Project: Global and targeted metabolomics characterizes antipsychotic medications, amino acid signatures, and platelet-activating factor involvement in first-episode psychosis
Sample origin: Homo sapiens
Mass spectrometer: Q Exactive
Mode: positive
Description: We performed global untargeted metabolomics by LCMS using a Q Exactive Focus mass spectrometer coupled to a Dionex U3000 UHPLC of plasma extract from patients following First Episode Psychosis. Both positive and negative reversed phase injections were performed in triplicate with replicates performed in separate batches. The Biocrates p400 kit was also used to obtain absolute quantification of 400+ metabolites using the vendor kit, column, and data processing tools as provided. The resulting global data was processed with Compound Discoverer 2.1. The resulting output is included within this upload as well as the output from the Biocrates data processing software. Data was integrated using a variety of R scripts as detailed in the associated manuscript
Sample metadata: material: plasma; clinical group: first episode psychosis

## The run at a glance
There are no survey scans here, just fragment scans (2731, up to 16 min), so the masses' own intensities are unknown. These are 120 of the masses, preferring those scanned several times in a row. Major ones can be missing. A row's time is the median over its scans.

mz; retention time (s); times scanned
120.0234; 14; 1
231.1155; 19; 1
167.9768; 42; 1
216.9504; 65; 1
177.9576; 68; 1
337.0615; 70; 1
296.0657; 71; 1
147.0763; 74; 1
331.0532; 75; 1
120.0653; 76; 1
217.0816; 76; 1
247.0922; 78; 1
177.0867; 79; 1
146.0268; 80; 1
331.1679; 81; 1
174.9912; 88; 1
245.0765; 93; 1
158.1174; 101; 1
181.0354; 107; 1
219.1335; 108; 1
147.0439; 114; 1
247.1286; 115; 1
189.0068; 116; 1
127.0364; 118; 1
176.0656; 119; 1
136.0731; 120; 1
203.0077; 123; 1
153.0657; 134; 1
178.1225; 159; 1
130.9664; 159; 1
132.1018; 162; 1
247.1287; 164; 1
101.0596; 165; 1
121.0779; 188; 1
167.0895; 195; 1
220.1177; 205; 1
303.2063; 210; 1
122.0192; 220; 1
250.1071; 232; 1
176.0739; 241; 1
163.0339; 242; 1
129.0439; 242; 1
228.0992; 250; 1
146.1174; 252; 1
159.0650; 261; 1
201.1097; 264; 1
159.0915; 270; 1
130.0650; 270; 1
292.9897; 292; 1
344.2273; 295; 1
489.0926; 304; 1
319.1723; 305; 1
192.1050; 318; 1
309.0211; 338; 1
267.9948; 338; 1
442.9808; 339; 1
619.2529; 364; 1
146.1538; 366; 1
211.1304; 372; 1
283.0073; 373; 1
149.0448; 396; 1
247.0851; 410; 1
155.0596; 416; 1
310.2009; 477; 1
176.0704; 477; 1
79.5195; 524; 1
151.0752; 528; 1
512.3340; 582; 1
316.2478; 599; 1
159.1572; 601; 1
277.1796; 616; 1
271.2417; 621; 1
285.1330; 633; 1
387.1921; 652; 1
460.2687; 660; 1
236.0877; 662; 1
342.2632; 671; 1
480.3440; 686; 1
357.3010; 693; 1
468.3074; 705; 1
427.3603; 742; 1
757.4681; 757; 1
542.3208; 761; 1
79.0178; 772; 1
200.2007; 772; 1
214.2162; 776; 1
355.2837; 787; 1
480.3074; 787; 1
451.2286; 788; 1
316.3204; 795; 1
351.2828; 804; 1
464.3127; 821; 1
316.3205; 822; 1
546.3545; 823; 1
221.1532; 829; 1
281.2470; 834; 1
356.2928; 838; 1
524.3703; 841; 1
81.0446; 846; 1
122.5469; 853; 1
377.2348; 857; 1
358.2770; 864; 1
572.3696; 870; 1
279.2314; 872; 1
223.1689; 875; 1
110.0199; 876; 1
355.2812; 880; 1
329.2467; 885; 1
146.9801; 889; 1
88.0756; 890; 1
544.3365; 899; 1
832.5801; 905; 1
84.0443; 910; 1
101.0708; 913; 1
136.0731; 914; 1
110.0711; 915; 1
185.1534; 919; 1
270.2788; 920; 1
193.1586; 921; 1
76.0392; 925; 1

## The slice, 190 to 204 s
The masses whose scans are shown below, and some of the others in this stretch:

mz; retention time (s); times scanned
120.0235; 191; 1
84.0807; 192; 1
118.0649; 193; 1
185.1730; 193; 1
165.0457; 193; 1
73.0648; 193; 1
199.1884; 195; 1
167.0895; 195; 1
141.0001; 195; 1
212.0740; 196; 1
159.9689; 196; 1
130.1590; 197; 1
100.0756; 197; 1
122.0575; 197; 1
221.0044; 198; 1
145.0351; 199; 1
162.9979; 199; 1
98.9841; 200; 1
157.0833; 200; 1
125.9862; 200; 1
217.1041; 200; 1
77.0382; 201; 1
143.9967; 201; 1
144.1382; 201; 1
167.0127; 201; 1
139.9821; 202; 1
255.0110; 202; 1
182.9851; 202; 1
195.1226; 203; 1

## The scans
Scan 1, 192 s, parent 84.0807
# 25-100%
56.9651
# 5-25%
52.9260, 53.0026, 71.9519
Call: The ion is C5H10N+. A better scan would help confirm this. Much of the strong signal is not assigned to this ion.

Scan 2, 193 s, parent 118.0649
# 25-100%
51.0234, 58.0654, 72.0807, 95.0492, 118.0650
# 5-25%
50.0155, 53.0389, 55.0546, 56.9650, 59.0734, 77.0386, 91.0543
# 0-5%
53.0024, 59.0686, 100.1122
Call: The ion is C8H8N+.

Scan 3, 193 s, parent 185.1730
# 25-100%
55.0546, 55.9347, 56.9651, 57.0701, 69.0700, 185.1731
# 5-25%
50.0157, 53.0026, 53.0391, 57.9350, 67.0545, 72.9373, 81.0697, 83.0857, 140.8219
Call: Tentative composition C11H22NO+. The selected precursor is its M+1 isotope peak. Estimated probability 0.73.

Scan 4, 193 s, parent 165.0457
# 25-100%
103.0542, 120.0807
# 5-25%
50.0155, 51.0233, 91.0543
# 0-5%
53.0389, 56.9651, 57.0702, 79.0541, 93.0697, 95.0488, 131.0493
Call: Low-mass fragments fit 103.0542 C8H7+, 91.0543 C7H7+, 51.0233 C4H3+. No confident formula. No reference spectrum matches.

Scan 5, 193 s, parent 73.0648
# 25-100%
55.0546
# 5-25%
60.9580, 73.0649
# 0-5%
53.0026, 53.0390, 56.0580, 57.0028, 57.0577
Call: Likely formula C4H8O ([M+H]+, ion C4H9O+). Estimated probability 0.95.
Possible structures for C4H8O [M+H]+ (probability):
  Tetrahydrofuran, C1CCOC1 34%
  Butanone, CCC(C)=O 8%
  2-methylpropanal, CC(C)C=O 6%
  Cyclobutanol, OC1CCC1 3%
  none of these 49%
Peak assignments:
  55.0546 = C4H7+ (H2O lost)
  73.0649 = C4H9O+ (precursor)

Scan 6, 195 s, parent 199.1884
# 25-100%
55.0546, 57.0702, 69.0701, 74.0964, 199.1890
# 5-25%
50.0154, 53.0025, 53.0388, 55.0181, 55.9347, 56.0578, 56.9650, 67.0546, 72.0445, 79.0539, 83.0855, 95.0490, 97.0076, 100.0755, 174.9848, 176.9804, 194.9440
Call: Low-mass fragments fit 74.0964 C4H12N+. No confident formula. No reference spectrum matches.

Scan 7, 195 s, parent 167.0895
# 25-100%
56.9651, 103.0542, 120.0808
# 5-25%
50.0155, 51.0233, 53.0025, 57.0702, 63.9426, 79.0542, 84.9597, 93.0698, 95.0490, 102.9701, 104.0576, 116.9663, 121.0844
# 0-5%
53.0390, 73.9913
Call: Likely Phenylalanine, NC(Cc1ccccc1)C(=O)O (C9H11NO2, [M+H]+). The selected precursor is its M+1 isotope peak. Estimated probability 0.85.

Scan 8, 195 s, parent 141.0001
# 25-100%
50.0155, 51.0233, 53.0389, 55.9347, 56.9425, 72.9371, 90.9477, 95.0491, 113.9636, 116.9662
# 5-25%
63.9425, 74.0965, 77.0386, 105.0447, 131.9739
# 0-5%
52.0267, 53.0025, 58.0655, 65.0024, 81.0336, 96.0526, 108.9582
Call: The ion is C6H5O2S+. Much of the strong signal is not assigned to this ion.

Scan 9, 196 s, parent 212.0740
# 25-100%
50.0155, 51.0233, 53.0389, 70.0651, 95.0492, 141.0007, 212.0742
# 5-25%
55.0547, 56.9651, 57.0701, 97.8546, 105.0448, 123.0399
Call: Tentative composition C10H14NO2S+. Estimated probability 0.54.
Possible structures for C10H13NO2S [M+H]+ (probability):
  1-(benzenesulfonyl)pyrrolidine, O=S(=O)(c1ccccc1)N1CCCC1 44%
  none of these 56%
Peak assignments:
  50.0155 = C4H2+•
  51.0233 = C4H3+
  53.0389 = C4H5+
  55.0547 = C4H7+
  57.0701 = C4H9+
  70.0651 = C4H8N+
  95.0492 = C6H7O+
  141.0007 = C6H5O2S+ (C4H9N lost)
  212.0742 = C10H14NO2S+ (precursor)

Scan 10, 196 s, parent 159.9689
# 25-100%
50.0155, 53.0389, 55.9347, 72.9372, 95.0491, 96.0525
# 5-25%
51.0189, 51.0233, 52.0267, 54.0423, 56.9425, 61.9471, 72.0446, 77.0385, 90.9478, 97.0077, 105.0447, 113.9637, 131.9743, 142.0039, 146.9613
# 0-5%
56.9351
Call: Reads as iron adduct ion (FeC3H6NO3+). Estimated probability 0.97.

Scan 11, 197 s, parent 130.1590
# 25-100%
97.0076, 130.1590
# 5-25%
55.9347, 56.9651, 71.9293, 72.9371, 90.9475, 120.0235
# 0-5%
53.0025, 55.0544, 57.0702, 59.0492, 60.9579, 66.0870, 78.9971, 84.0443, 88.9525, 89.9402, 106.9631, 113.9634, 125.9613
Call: Tentative composition C8H20N+. The call may need more than this one scan.

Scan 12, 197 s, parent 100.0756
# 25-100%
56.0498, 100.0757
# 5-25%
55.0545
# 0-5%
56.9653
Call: Likely formula C5H9NO ([M+H]+, ion C5H10NO+). Estimated probability 0.77.
Possible structures (probability):
  5-aminopentanoate, NCCCCC(=O)O as [M+H-H2O]+ 9%
  CN1CC1C1CO1 as [M+H]+ (in silico) 6%
  none of these 85%
Peak assignments:
  55.0545 = C4H7+ (CH3NO lost)
  56.0498 = C3H6N+ (C2H4O lost)
  100.0757 = C5H10NO+ (precursor)

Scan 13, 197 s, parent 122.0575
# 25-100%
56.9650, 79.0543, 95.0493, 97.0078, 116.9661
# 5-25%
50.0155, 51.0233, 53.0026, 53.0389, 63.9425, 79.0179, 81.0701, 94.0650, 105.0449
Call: Comes out with scan 12, and together they fit one molecule, C5H9NO, as [M+H]+ there and [M+Na]+ here. That would make the ion C5H9NNaO+.

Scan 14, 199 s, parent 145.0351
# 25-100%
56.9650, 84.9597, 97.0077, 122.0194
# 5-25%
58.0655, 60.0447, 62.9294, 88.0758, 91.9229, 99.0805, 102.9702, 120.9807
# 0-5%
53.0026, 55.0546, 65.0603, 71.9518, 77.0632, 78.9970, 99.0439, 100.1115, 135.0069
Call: No confident formula. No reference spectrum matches.

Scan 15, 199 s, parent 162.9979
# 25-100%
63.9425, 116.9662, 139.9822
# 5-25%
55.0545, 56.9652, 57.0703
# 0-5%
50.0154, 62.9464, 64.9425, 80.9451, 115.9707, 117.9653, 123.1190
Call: Likely inorganic or metal-containing ion. Estimated probability 0.80.

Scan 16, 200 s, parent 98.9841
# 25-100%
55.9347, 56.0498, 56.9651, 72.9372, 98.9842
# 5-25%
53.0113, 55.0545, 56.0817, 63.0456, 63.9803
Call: Likely inorganic or metal-containing ion. Estimated probability 0.80.

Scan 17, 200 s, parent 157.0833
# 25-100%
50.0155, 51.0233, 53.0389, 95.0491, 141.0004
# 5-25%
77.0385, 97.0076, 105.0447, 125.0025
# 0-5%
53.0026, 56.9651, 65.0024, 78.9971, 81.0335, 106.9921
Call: Tentative composition C6H14NaO3+. The call may need more than this one scan.

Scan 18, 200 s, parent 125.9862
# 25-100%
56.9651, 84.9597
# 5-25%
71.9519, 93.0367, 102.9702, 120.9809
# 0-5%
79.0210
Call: Likely inorganic or metal-containing ion. Estimated probability 0.80.

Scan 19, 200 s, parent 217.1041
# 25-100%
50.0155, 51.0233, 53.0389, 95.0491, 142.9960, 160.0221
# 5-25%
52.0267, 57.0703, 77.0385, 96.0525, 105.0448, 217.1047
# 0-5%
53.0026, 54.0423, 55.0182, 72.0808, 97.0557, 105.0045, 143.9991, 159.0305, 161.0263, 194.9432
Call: Tentative composition C8H18NaO5+. This ion alone may not settle the call. Estimated probability 0.73.
Peak assignments:
  50.0155 = C4H2+•
  51.0233 = C4H3+
  53.0389 = C4H5+
  57.0703 = C4H9+
  77.0385 = C6H5+
  95.0491 = C6H7O+
  217.1047 = C8H18NaO5+ (precursor)

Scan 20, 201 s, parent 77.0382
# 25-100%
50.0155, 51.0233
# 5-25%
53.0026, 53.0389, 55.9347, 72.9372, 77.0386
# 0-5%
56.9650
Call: Tentative composition C6H5+. Estimated probability 0.67.
Peak assignments:
  50.0155 = C4H2+•
  51.0233 = C4H3+ (C2H2 lost)
  77.0386 = C6H5+ (precursor)

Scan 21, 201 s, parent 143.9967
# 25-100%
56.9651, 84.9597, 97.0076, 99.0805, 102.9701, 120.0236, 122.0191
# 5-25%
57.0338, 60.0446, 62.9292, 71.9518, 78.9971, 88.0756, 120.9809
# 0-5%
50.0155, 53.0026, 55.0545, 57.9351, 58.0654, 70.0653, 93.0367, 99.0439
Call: No confident formula. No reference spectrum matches.

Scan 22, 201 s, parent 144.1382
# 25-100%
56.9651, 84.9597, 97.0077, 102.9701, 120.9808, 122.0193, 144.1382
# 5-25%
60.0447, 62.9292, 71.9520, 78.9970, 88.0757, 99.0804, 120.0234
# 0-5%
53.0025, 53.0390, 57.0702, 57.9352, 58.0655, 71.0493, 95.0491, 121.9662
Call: Tentative composition C8H18NO+. The call may need more than this one scan. Much of the strong signal is not assigned to this ion.

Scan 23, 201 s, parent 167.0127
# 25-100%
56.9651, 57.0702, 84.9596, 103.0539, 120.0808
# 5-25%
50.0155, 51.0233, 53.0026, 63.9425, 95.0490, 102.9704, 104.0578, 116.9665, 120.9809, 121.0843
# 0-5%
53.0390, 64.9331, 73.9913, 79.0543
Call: Likely inorganic or metal-containing ion. A better scan would help confirm this. Estimated probability 0.78.

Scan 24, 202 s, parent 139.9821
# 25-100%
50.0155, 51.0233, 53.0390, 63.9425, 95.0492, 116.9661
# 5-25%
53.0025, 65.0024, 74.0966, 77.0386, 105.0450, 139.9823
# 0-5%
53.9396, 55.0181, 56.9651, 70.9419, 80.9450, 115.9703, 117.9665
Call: No confident formula. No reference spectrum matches.

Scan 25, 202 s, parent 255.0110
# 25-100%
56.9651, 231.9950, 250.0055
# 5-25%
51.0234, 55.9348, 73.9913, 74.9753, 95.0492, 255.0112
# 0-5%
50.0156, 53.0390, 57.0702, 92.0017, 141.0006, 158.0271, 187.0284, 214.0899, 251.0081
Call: Low-mass fragments fit 51.0234 C4H3+. No confident formula. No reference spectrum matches.

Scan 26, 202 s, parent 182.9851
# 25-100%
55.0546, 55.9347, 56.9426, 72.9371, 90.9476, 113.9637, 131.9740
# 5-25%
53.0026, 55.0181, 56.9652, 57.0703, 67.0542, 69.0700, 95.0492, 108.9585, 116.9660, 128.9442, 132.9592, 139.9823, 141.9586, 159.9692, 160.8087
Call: Likely inorganic or metal-containing ion. Estimated probability 0.80.

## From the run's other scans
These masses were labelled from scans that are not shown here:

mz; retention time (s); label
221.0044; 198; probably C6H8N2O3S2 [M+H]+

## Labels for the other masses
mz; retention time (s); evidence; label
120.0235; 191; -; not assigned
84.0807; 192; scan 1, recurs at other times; probably C5H10N+ (the spectrum may be mixed) (perhaps background, or a peak's tail)
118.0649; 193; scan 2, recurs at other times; probably C8H8N+ (perhaps background, or a peak's tail)
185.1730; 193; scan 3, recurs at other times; perhaps an isotope peak of C11H22NO+ (perhaps background, or a peak's tail)
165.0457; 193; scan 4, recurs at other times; not assigned (perhaps background, or a peak's tail)
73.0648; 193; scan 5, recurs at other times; probably C4H8O [M+H]+ (perhaps background, or a peak's tail)
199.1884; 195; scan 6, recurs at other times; not assigned (perhaps background, or a peak's tail)
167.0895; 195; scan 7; perhaps an isotope peak of C9H12NO2+
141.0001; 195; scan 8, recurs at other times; probably C6H5O2S+ (the spectrum may be mixed) (perhaps background, or a peak's tail)
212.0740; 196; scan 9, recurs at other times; tentatively C10H14NO2S+ (perhaps background, or a peak's tail)
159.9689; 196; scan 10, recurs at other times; probably an iron adduct ion (perhaps background, or a peak's tail)
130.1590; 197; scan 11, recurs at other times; tentatively C8H20N+ (perhaps background, or a peak's tail)
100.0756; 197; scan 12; probably C5H9NO [M+H]+
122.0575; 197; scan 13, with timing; probably [M+Na]+ of the molecule that gives 100.0756 (C5H9NO)
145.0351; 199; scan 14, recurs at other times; not assigned (perhaps background, or a peak's tail)
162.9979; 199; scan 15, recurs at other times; probably an inorganic or metal-containing ion (perhaps background, or a peak's tail)
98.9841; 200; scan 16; probably an inorganic or metal-containing ion
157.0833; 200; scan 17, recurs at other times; tentatively C6H14NaO3+ (perhaps background, or a peak's tail)
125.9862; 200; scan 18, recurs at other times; probably an inorganic or metal-containing ion (perhaps background, or a peak's tail)
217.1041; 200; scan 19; tentatively C8H18NaO5+
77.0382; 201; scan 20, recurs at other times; tentatively C6H5+ (perhaps background, or a peak's tail)
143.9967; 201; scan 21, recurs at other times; not assigned (perhaps background, or a peak's tail)
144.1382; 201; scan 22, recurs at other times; tentatively C8H18NO+ (the spectrum may be mixed) (perhaps background, or a peak's tail)
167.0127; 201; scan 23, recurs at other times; probably an inorganic or metal-containing ion (perhaps background, or a peak's tail)
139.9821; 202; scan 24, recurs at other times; not assigned (perhaps background, or a peak's tail)
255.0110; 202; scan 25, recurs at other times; not assigned (perhaps background, or a peak's tail)
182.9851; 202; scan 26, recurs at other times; probably an inorganic or metal-containing ion (perhaps background, or a peak's tail)
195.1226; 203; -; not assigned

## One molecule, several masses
- At 197 s, 2 masses probably come from one molecule, C5H9NO: 100.0756 [M+H]+ and 122.0575 [M+Na]+.